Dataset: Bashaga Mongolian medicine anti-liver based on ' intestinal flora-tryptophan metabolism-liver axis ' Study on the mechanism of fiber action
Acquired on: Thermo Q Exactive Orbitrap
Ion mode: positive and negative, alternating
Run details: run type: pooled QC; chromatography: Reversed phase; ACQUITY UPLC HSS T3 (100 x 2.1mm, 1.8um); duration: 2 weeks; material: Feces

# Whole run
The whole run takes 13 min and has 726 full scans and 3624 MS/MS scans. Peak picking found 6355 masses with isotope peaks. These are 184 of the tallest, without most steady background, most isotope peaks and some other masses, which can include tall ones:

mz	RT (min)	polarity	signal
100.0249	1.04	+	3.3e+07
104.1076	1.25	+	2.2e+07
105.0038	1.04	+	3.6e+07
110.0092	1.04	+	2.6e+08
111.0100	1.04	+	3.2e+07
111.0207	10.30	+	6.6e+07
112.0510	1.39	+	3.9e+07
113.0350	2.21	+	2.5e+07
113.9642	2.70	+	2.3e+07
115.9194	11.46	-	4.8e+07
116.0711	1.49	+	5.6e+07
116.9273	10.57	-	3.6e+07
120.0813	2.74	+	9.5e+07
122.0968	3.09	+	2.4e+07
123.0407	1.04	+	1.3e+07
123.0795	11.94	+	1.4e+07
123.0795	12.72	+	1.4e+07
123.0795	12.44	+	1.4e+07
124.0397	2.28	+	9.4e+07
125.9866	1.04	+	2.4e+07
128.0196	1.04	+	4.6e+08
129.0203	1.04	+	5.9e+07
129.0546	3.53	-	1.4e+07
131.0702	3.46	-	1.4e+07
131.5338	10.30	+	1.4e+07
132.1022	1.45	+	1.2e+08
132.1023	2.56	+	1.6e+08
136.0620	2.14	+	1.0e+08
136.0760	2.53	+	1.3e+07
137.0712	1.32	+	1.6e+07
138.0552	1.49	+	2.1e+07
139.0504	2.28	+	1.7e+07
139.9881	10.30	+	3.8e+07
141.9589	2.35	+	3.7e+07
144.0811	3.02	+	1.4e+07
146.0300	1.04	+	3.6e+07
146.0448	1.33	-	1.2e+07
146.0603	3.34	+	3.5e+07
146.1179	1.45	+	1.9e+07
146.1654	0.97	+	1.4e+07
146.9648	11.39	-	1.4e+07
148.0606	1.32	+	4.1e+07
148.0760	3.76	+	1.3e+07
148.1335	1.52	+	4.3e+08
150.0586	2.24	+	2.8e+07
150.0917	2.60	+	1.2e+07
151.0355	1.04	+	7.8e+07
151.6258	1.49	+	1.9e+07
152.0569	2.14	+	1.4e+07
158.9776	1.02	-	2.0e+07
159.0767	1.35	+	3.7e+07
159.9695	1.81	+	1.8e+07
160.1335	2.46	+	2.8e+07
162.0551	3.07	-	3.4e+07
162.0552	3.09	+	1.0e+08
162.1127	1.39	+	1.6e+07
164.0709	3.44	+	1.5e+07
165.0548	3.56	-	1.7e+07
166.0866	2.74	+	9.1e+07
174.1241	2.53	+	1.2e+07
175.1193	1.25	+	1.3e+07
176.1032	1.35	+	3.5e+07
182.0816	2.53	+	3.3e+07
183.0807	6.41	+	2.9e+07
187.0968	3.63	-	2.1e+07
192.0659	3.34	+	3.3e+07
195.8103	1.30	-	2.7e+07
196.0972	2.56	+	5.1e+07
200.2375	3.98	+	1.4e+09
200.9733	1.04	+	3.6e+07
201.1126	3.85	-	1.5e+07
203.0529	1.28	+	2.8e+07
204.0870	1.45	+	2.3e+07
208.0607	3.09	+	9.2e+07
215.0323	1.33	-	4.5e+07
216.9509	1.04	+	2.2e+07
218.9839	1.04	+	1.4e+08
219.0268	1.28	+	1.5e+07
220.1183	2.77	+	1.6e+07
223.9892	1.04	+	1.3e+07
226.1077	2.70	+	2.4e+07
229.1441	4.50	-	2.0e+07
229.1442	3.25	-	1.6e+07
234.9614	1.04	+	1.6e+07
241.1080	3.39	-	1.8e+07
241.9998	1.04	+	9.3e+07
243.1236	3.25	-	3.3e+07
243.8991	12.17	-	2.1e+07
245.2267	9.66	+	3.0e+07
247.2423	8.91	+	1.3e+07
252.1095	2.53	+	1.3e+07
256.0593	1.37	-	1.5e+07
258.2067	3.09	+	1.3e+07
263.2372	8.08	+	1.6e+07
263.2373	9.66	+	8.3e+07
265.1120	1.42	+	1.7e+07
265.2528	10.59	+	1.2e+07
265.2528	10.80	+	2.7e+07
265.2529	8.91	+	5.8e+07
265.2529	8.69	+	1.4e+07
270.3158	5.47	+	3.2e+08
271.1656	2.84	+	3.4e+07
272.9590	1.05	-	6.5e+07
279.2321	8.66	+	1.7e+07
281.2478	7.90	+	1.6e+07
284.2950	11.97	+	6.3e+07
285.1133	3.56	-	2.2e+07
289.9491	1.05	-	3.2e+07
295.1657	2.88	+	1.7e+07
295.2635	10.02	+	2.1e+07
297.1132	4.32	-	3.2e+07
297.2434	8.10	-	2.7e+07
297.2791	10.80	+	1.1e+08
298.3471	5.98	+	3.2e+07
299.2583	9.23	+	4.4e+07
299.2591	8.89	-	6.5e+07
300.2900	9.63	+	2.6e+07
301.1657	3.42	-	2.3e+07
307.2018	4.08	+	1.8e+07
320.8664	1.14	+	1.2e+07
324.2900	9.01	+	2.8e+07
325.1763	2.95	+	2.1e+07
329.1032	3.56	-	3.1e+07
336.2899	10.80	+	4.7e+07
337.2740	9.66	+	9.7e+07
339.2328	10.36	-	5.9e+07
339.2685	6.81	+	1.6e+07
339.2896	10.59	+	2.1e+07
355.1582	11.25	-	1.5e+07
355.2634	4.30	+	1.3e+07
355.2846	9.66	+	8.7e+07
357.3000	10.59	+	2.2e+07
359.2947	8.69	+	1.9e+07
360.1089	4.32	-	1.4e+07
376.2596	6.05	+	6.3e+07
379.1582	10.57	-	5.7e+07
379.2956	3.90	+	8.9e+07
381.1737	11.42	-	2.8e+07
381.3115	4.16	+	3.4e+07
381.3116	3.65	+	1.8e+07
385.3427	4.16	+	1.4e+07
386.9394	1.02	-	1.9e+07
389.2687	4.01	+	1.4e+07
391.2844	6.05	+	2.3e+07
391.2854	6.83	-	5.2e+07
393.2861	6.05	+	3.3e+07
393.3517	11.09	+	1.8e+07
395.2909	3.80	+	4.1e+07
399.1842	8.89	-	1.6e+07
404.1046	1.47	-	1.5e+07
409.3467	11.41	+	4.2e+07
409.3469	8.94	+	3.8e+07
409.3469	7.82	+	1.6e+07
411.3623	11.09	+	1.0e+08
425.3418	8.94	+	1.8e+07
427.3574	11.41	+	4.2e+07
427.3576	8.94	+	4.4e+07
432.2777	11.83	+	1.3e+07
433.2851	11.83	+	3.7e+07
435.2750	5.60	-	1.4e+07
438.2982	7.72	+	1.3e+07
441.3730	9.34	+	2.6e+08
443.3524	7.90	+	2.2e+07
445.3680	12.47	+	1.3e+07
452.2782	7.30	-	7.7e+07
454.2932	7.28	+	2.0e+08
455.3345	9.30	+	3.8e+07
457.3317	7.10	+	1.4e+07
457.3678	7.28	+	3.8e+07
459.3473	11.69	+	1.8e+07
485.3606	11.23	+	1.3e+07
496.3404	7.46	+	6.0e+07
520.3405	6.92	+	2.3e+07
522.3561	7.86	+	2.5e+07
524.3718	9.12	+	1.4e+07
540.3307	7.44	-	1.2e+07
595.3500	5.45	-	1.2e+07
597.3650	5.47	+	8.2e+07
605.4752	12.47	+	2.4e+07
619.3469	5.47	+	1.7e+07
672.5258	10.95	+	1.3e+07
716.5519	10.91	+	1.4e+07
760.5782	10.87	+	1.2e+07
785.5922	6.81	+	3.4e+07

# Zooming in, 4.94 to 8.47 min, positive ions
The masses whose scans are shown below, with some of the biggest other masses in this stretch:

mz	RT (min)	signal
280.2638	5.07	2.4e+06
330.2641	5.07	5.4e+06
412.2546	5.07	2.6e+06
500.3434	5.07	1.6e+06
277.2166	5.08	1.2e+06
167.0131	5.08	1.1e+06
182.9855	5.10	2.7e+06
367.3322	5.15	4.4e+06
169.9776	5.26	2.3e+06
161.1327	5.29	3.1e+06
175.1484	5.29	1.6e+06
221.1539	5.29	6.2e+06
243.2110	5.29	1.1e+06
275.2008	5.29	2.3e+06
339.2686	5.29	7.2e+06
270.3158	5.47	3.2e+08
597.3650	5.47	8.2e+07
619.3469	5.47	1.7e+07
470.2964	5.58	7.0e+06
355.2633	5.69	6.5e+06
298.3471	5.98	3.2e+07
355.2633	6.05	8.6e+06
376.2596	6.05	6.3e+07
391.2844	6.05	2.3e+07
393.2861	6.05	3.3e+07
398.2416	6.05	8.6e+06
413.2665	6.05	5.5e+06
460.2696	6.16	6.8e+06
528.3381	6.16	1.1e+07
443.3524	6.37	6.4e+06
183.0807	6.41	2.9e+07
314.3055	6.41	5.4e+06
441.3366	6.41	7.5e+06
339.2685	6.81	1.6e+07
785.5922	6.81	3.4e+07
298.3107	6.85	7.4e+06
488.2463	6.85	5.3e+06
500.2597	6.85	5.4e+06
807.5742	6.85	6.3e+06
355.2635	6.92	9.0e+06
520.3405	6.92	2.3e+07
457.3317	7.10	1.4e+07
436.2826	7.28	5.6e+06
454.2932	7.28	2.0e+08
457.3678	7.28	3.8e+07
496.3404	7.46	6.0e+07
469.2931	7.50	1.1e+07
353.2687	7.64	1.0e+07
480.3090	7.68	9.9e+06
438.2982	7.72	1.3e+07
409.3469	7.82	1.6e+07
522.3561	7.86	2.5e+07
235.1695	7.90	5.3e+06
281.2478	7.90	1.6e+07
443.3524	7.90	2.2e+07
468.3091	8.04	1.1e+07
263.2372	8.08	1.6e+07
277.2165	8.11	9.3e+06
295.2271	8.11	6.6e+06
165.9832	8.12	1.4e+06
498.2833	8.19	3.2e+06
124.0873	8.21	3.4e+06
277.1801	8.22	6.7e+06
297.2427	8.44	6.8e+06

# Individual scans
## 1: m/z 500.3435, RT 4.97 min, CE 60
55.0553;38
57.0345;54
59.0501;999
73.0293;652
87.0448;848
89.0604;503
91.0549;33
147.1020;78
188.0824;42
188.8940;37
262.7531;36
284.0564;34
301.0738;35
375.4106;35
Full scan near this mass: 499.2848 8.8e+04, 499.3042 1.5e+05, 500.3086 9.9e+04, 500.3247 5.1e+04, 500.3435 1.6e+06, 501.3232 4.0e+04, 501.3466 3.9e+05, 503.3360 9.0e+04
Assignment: Ion formula probably C23H50NO10+. The call may need more than this one scan.
Assigned peaks:
57.0345 C3H5O+
59.0501 C3H7O+
73.0293 C3H5O2+
87.0448 C4H7O2+
89.0604 C4H9O2+
147.1020 C7H15O3+
Structure candidates for C23H46O10 [M+NH4]+, most likely first:
CCCCCCC(=O)OCCOCCOCCOCCOCCOCCOCCOCCO, p=0.19
not listed, p=0.81

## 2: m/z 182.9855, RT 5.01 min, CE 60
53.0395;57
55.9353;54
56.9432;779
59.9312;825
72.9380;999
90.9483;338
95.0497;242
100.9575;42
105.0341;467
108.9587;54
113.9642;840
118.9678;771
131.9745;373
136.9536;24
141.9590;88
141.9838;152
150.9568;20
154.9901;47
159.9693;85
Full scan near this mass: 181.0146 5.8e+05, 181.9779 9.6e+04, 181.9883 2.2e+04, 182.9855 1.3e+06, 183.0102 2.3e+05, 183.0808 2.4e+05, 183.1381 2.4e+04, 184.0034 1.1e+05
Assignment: Reads as inorganic or metal-containing ion.

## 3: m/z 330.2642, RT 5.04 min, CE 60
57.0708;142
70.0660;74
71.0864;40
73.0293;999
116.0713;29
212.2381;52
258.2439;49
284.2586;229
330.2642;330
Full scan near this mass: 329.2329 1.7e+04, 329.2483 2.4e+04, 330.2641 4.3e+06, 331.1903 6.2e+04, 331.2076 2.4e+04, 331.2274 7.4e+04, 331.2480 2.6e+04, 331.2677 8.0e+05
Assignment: The ion is C18H36NO4+.
Assigned peaks:
57.0708 C4H9+
70.0660 C4H8N+
73.0293 C3H5O2+
212.2381 C14H30N+
258.2439 C15H32NO2+ (loss of C3H4O2)
330.2642 C18H36NO4+ precursor

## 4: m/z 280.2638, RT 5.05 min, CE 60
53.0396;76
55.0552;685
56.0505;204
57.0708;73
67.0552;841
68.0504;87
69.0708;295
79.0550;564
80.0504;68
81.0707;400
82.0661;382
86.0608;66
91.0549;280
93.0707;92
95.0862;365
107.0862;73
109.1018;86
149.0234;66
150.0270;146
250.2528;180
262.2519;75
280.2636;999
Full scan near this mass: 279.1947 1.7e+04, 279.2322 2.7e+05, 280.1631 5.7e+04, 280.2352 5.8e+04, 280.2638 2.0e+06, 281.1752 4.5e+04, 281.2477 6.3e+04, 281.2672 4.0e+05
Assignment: Tentatively the lipid SPB 18:2;O2 (C18H35NO2, [M+H-H2O]+).
Assigned peaks:
53.0396 C4H5+
55.0552 C4H7+
56.0505 C3H6N+
57.0708 C4H9+
67.0552 C5H7+
68.0504 C4H6N+
69.0708 C5H9+
79.0550 C6H7+
80.0504 C5H6N+
81.0707 C6H9+
82.0661 C5H8N+
86.0608 C4H8NO+
91.0549 C7H7+
93.0707 C7H9+
95.0862 C7H11+
107.0862 C8H11+
109.1018 C8H13+
280.2636 C18H34NO+ precursor

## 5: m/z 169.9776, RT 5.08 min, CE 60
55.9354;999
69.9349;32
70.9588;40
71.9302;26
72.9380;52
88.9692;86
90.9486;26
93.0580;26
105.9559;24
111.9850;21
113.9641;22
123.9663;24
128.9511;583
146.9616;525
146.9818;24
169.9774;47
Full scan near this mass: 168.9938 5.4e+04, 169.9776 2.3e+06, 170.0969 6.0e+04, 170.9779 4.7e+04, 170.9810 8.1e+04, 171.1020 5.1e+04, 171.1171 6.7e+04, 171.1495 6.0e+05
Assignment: Reads as inorganic or metal-containing ion.

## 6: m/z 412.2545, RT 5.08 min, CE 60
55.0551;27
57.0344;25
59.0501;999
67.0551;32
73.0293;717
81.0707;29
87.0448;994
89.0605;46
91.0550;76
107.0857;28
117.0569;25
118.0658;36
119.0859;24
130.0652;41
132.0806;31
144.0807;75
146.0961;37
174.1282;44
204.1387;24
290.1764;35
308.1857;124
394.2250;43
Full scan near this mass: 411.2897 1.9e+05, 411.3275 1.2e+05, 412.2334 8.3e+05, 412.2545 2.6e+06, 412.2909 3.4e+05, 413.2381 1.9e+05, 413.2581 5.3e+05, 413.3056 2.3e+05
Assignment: Ion formula probably C18H38NO9+. The call may need more than this one scan.
Assigned peaks:
59.0501 C3H7O+
73.0293 C3H5O2+
87.0448 C4H7O2+
89.0605 C4H9O2+
91.0550 C7H7+
174.1282 C12H16N+

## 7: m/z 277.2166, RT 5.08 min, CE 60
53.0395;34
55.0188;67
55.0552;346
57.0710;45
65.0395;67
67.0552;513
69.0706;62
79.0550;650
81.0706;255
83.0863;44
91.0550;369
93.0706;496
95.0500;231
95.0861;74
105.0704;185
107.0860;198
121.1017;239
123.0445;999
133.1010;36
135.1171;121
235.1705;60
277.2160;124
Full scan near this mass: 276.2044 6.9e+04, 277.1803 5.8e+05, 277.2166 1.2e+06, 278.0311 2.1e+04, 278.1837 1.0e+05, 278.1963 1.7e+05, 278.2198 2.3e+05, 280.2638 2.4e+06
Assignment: The ion is C18H29O2+. Likely class: Fatty Acyls.
Assigned peaks:
55.0188 C3H3O+
55.0552 C4H7+
57.0710 C4H9+
65.0395 C5H5+
67.0552 C5H7+
69.0706 C5H9+
79.0550 C6H7+
81.0706 C6H9+
83.0863 C6H11+
91.0550 C7H7+
93.0706 C7H9+
95.0500 C6H7O+
95.0861 C7H11+
105.0704 C8H9+
107.0860 C8H11+
121.1017 C9H13+
123.0445 C7H7O2+
135.1171 C10H15+
235.1705 C15H23O2+ (loss of C3H6)
277.2160 C18H29O2+ precursor

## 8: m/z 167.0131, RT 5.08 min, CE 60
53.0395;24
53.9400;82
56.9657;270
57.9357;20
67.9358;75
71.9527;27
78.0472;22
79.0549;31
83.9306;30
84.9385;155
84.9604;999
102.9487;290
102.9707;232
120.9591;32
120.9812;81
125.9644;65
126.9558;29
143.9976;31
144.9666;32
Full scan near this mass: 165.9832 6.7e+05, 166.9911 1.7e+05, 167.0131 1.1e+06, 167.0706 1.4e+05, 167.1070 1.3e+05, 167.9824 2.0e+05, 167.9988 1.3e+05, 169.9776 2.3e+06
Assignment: Reads as inorganic or metal-containing ion. A better scan would help confirm this.

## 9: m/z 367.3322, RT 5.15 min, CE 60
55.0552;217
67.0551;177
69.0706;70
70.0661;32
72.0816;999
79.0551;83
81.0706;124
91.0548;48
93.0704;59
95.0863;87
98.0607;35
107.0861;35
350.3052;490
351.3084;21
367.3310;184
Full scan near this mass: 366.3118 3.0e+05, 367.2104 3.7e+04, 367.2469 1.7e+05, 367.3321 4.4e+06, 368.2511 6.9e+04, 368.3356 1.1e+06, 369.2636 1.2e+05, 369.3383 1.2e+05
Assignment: Ion C22H43N2O2+, likely [M+H]+ of C22H42N2O2; structure open.
Assigned peaks:
55.0552 C4H7+
67.0551 C5H7+
69.0706 C5H9+
72.0816 C4H10N+
79.0551 C6H7+
81.0706 C6H9+
91.0548 C7H7+
93.0704 C7H9+
95.0863 C7H11+
367.3310 C22H43N2O2+ precursor

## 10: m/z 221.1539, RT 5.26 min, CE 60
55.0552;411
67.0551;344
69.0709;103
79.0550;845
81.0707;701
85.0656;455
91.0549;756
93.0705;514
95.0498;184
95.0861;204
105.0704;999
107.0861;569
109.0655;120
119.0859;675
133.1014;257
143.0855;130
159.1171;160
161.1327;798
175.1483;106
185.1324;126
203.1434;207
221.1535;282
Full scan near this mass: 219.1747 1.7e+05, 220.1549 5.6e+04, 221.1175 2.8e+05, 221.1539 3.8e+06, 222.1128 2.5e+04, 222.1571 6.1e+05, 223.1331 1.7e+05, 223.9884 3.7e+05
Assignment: The ion is C14H21O2+.
Assigned peaks:
55.0552 C4H7+
67.0551 C5H7+
69.0709 C5H9+
79.0550 C6H7+
81.0707 C6H9+
85.0656 C5H9O+
91.0549 C7H7+
93.0705 C7H9+
95.0498 C6H7O+
95.0861 C7H11+
105.0704 C8H9+
107.0861 C8H11+
109.0655 C7H9O+
119.0859 C9H11+
133.1014 C10H13+ (loss of C4H8O2)
143.0855 C11H11+
159.1171 C12H15+ (loss of C2H6O2)
161.1327 C12H17+ (loss of C2H4O2)
175.1483 C13H19+ (loss of CH2O2)
203.1434 C14H19O+ (loss of H2O)
221.1535 C14H21O2+ precursor

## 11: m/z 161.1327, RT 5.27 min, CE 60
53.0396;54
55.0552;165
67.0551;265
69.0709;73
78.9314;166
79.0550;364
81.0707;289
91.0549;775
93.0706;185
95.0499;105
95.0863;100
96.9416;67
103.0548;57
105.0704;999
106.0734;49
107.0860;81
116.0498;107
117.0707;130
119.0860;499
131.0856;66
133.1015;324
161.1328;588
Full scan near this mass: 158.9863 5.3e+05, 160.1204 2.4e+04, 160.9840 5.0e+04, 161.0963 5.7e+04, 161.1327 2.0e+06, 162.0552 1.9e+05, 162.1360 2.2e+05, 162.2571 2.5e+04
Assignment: Appears at about the same time as scan 10, whose fragments include this mass, so it may be a piece formed before the scan. Going by this scan only: The ion is C12H17+.
Assigned peaks:
53.0396 C4H5+
55.0552 C4H7+
67.0551 C5H7+ (loss of C7H10)
69.0709 C5H9+ (loss of C7H8)
79.0550 C6H7+ (loss of C6H10)
81.0707 C6H9+ (loss of C6H8)
91.0549 C7H7+ (loss of C5H10)
93.0706 C7H9+ (loss of C5H8)
95.0863 C7H11+ (loss of C5H6)
103.0548 C8H7+ (loss of C4H10)
105.0704 C8H9+ (loss of C4H8)
107.0860 C8H11+ (loss of C4H6)
117.0707 C9H9+ (loss of C3H8)
119.0860 C9H11+ (loss of C3H6)
131.0856 C10H11+ (loss of C2H6)
133.1015 C10H13+ (loss of C2H4)
161.1328 C12H17+ precursor

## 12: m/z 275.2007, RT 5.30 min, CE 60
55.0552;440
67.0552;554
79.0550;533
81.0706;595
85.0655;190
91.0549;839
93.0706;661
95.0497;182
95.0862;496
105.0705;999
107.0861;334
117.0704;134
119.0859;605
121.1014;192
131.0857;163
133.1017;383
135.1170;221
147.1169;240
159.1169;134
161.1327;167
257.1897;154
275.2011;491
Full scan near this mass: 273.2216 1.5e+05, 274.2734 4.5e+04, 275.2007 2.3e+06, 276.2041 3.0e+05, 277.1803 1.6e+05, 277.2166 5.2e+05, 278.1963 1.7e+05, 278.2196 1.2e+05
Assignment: The ion is C18H27O2+. Likely class: Fatty Acyls.
Assigned peaks:
55.0552 C4H7+
67.0552 C5H7+
79.0550 C6H7+
81.0706 C6H9+
85.0655 C5H9O+
91.0549 C7H7+
93.0706 C7H9+
95.0497 C6H7O+
95.0862 C7H11+
105.0705 C8H9+
107.0861 C8H11+
117.0704 C9H9+
119.0859 C9H11+
121.1014 C9H13+
131.0857 C10H11+
133.1017 C10H13+
135.1170 C10H15+
147.1169 C11H15+
159.1169 C12H15+
161.1327 C12H17+
275.2011 C18H27O2+ precursor

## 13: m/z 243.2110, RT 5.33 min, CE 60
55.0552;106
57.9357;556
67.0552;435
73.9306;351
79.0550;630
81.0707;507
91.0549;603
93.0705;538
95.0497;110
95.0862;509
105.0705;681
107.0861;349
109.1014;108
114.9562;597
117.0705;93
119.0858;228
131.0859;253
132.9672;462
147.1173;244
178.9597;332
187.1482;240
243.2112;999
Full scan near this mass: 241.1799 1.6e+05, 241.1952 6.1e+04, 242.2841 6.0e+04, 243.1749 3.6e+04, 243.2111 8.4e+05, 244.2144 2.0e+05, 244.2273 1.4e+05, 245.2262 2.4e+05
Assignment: The ion is C18H27+.
Assigned peaks:
55.0552 C4H7+
67.0552 C5H7+
79.0550 C6H7+
81.0707 C6H9+
91.0549 C7H7+
93.0705 C7H9+
95.0862 C7H11+
105.0705 C8H9+
107.0861 C8H11+
109.1014 C8H13+
117.0705 C9H9+
119.0858 C9H11+
131.0859 C10H11+
147.1173 C11H15+ (loss of C7H12)
243.2112 C18H27+ precursor

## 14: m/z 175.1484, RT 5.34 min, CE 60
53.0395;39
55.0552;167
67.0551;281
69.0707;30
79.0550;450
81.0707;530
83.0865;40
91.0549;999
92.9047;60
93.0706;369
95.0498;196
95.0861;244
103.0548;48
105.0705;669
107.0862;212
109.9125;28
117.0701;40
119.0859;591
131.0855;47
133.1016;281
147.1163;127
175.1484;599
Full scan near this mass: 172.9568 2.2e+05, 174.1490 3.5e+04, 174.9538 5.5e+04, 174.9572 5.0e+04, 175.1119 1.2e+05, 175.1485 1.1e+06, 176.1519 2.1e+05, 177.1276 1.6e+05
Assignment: The ion is C13H19+.
Assigned peaks:
55.0552 C4H7+
67.0551 C5H7+
79.0550 C6H7+ (loss of C7H12)
81.0707 C6H9+ (loss of C7H10)
83.0865 C6H11+ (loss of C7H8)
91.0549 C7H7+ (loss of C6H12)
93.0706 C7H9+ (loss of C6H10)
95.0861 C7H11+ (loss of C6H8)
103.0548 C8H7+ (loss of C5H12)
105.0705 C8H9+ (loss of C5H10)
107.0862 C8H11+ (loss of C5H8)
117.0701 C9H9+ (loss of C4H10)
119.0859 C9H11+ (loss of C4H8)
131.0855 C10H11+ (loss of C3H8)
133.1016 C10H13+ (loss of C3H6)
175.1484 C13H19+ precursor

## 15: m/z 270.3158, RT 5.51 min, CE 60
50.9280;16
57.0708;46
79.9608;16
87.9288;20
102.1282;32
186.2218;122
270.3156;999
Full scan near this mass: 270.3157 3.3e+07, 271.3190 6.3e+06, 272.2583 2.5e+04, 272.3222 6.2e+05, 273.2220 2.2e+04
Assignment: The ion is C18H40N+. Likely class: Organonitrogen compounds.
Assigned peaks:
57.0708 C4H9+
102.1282 C6H16N+
186.2218 C12H28N+ (loss of C6H12)
270.3156 C18H40N+ precursor

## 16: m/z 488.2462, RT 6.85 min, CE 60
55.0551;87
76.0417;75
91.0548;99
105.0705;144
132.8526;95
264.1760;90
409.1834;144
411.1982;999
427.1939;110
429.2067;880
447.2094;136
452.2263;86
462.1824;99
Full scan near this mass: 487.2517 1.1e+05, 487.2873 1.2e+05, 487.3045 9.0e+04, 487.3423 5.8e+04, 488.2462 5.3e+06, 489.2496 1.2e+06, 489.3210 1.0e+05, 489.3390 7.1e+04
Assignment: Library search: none. No confident formula. Small ions: 105.0705 C8H9+, 91.0548 C7H7+.

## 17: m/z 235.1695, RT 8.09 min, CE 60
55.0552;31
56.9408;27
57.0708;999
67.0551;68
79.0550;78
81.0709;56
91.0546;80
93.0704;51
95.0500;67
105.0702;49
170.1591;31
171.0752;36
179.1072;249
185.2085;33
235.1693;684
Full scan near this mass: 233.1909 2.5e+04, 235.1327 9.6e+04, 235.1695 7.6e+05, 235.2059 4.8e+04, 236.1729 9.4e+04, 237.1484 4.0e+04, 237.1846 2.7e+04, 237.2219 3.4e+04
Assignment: [M+H]+ of C15H22O2, probably 3,5-Ditert-butyl-4-hydroxybenzaldehyde, CC(C)(C)c1cc(C=O)cc(C(C)(C)C)c1O.
Assigned peaks:
57.0708 C4H9+ (piece *C(C)(C)C)
67.0551 C5H7+
79.0550 C6H7+
81.0709 C6H9+
91.0546 C7H7+ benzyl/tropylium
93.0704 C7H9+
95.0500 C6H7O+
105.0702 C8H9+
179.1072 C11H15O2+ (piece *c1cc(C=O)cc(C(C)(C)C)c1O)
235.1693 C15H23O2+ precursor
Structure candidates for C15H22O2 [M+H]+, most likely first:
3,5-Ditert-butyl-4-hydroxybenzaldehyde, CC(C)(C)c1cc(C=O)cc(C(C)(C)C)c1O, p=0.79
3,5-Di-tert-butylsalicylaldehyde, CC(C)(C)c1cc(C=O)c(O)c(C(C)(C)C)c1, p=0.06
not listed, p=0.15

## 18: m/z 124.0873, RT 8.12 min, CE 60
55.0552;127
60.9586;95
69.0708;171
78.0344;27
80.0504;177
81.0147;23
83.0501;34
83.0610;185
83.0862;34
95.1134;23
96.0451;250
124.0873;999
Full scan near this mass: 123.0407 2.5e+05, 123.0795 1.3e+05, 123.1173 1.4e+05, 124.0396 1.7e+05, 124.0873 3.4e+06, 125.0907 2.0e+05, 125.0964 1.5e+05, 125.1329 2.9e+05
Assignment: The ion is C6H10N3+. A better scan would help confirm this.
Assigned peaks:
55.0552 C4H7+ (loss of C2H3N3)
69.0708 C5H9+ (loss of CHN3)
78.0344 C5H4N+ (loss of CH6N2)
80.0504 C5H6N+ (loss of CH4N2)
83.0610 C4H7N2+ (loss of C2H3N)
124.0873 C6H10N3+ precursor

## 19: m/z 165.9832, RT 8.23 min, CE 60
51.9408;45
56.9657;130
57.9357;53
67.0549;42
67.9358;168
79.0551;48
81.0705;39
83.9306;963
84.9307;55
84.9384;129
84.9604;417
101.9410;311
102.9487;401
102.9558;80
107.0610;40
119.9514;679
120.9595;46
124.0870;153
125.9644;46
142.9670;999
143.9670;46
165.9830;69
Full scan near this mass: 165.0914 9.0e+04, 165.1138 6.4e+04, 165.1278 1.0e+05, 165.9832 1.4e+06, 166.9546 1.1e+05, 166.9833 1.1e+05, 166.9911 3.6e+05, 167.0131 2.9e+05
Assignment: Reads as inorganic or metal-containing ion.

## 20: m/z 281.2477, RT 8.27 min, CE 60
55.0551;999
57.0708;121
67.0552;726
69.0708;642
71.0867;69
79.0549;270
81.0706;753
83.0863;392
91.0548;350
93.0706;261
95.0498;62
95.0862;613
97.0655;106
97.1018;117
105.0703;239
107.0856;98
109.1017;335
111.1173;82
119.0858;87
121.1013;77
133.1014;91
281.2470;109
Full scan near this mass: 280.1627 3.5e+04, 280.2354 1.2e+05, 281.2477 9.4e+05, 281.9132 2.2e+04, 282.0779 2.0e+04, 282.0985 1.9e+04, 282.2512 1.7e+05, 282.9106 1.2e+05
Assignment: The ion is C18H33O2+.
Assigned peaks:
55.0551 C4H7+
57.0708 C4H9+
67.0552 C5H7+
69.0708 C5H9+
71.0867 C5H11+
79.0549 C6H7+
81.0706 C6H9+
83.0863 C6H11+
91.0548 C7H7+
93.0706 C7H9+
95.0498 C6H7O+
95.0862 C7H11+
97.0655 C6H9O+
97.1018 C7H13+
105.0703 C8H9+
107.0856 C8H11+
109.1017 C8H13+
111.1173 C8H15+
119.0858 C9H11+
121.1013 C9H13+
133.1014 C10H13+
281.2470 C18H33O2+ precursor

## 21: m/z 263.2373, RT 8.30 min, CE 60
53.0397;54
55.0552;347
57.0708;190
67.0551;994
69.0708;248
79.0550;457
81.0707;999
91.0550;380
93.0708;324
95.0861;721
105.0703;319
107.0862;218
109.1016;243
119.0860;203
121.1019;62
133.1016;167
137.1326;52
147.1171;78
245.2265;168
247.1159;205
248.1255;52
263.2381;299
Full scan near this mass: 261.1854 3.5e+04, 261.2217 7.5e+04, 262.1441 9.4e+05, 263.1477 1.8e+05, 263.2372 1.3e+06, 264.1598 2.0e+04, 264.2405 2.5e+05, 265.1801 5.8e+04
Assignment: The ion is C18H31O+. Likely class: Fatty Acyls.
Assigned peaks:
53.0397 C4H5+
55.0552 C4H7+
57.0708 C4H9+
67.0551 C5H7+
69.0708 C5H9+
79.0550 C6H7+
81.0707 C6H9+
91.0550 C7H7+
93.0708 C7H9+
95.0861 C7H11+
105.0703 C8H9+
107.0862 C8H11+
109.1016 C8H13+
119.0860 C9H11+
121.1019 C9H13+
133.1016 C10H13+
137.1326 C10H17+
147.1171 C11H15+
263.2381 C18H31O+ precursor

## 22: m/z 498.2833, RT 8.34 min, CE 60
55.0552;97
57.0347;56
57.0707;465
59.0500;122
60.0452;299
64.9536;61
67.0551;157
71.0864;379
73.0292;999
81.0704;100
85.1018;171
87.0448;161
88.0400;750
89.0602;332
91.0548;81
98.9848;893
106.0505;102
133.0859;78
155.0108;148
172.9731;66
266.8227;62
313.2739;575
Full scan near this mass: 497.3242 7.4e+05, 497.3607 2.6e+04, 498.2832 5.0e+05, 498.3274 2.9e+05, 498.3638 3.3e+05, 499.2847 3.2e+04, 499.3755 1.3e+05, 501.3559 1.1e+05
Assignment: Tentatively the lipid LPS 16:0 (C22H44NO9P, [M+H]+). The spectrum may be mixed.
Assigned peaks:
55.0552 C4H7+
57.0347 C3H5O+
57.0707 C4H9+
59.0500 C3H7O+
60.0452 C2H6NO+
67.0551 C5H7+
71.0864 C5H11+
73.0292 C3H5O2+
81.0704 C6H9+
85.1018 C6H13+
87.0448 C4H7O2+
88.0400 C3H6NO2+
89.0602 C4H9O2+
91.0548 C7H7+
98.9848 H4O4P+
106.0505 C3H8NO3+
133.0859 C6H13O3+
155.0108 C3H8O5P+

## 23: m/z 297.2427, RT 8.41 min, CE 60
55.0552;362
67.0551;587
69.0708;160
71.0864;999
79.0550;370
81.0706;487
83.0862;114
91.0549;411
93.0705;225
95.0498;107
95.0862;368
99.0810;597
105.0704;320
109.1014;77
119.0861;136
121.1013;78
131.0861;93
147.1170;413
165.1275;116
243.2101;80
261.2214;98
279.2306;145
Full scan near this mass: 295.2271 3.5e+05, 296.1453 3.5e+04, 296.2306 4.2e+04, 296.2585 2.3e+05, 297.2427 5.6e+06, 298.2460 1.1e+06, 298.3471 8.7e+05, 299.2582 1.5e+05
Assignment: Tentatively the lipid FA 18:2;O (C18H32O3, [M+H]+).
Assigned peaks:
55.0552 C4H7+
67.0551 C5H7+
69.0708 C5H9+
71.0864 C5H11+
79.0550 C6H7+
81.0706 C6H9+
83.0862 C6H11+
91.0549 C7H7+
93.0705 C7H9+
95.0498 C6H7O+
95.0862 C7H11+
99.0810 C6H11O+
105.0704 C8H9+
109.1014 C8H13+
119.0861 C9H11+
121.1013 C9H13+
131.0861 C10H11+
147.1170 C11H15+
165.1275 C11H17O+

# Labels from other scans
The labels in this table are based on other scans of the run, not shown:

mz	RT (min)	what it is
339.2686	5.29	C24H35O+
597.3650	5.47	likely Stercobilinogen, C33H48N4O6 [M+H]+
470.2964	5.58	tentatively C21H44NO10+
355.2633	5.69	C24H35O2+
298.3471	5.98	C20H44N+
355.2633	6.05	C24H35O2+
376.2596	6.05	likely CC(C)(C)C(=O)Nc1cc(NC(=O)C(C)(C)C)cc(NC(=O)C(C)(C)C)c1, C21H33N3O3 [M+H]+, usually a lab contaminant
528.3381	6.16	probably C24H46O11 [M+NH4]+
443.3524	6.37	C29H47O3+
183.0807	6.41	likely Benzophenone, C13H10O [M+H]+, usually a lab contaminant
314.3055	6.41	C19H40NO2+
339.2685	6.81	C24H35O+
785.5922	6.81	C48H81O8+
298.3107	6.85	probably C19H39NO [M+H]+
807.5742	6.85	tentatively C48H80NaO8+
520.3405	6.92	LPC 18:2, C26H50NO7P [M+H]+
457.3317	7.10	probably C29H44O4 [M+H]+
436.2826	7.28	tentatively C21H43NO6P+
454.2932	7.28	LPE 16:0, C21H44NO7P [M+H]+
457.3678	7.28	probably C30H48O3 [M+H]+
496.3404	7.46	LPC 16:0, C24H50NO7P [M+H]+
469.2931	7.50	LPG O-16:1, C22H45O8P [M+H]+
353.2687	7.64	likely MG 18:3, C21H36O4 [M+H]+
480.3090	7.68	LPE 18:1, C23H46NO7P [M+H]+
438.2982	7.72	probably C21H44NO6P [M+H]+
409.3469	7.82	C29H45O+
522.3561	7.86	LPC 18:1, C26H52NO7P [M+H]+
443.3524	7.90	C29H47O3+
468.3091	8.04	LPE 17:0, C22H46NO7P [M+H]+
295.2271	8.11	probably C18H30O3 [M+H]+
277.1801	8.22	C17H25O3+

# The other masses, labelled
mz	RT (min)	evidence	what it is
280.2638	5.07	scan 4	tentatively SPB 18:2;O2, C18H35NO2 [M+H-H2O]+
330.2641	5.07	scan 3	C18H36NO4+
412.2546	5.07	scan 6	tentatively C18H38NO9+
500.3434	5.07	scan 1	tentatively C23H50NO10+
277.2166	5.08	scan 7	C18H29O2+
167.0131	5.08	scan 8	probably an inorganic or metal-containing ion
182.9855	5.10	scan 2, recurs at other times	probably an inorganic or metal-containing ion (perhaps background, or a peak's tail)
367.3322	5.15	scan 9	probably C22H42N2O2 [M+H]+
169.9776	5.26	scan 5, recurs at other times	probably an inorganic or metal-containing ion (perhaps background, or a peak's tail)
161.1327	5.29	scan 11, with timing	C12H17+, probably an in-source fragment of the molecule that gives 221.1539 (C14H21O2+)
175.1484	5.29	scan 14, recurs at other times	C13H19+ (perhaps background, or a peak's tail)
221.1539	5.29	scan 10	C14H21O2+
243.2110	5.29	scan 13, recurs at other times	C18H27+ (perhaps background, or a peak's tail)
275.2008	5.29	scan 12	C18H27O2+
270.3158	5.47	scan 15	C18H40N+
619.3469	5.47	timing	probably [M+Na]+ of the molecule that gives 597.3650 (likely Stercobilinogen)
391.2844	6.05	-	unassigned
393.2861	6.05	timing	probably [M+NH4]+ of the molecule that gives 376.2596 (C21H33N3O3), usually a lab contaminant
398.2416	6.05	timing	probably [M+Na]+ of the molecule that gives 376.2596 (C21H33N3O3), usually a lab contaminant
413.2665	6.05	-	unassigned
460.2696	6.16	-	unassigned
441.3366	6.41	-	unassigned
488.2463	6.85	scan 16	unassigned
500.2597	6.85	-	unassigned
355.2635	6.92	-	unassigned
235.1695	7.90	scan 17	likely 3,5-Ditert-butyl-4-hydroxybenzaldehyde, C15H22O2 [M+H]+, usually a lab contaminant
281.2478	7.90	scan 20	C18H33O2+
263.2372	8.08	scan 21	C18H31O+
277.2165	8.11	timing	probably [M+H-H2O]+ of the molecule that gives 295.2271 (C18H30O3)
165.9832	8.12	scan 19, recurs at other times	probably an inorganic or metal-containing ion (perhaps background, or a peak's tail)
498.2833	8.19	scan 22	tentatively LPS 16:0, C22H44NO9P [M+H]+ (the spectrum may be mixed)
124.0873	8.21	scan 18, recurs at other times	probably C6H10N3+ (perhaps background, or a peak's tail)
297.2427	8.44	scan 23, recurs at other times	tentatively FA 18:2;O, C18H32O3 [M+H]+ (perhaps background, or a peak's tail)

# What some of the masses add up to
- At 5.47 min, 2 masses probably come from one molecule, likely Stercobilinogen (C33H48N4O6): 597.3650 [M+H]+ and 619.3469 [M+Na]+.
- At 6.05 min, 3 masses probably come from one molecule, likely CC(C)(C)C(=O)Nc1cc(NC(=O)C(C)(C)C)cc(NC(=O)C(C)(C)C)c1 (C21H33N3O3), usually a lab contaminant: 376.2596 [M+H]+, 398.2416 [M+Na]+ and 393.2861 [M+NH4]+.
- At 8.11 min, 2 masses probably come from one molecule, C18H30O3: 295.2271 [M+H]+ and 277.2165 [M+H-H2O]+.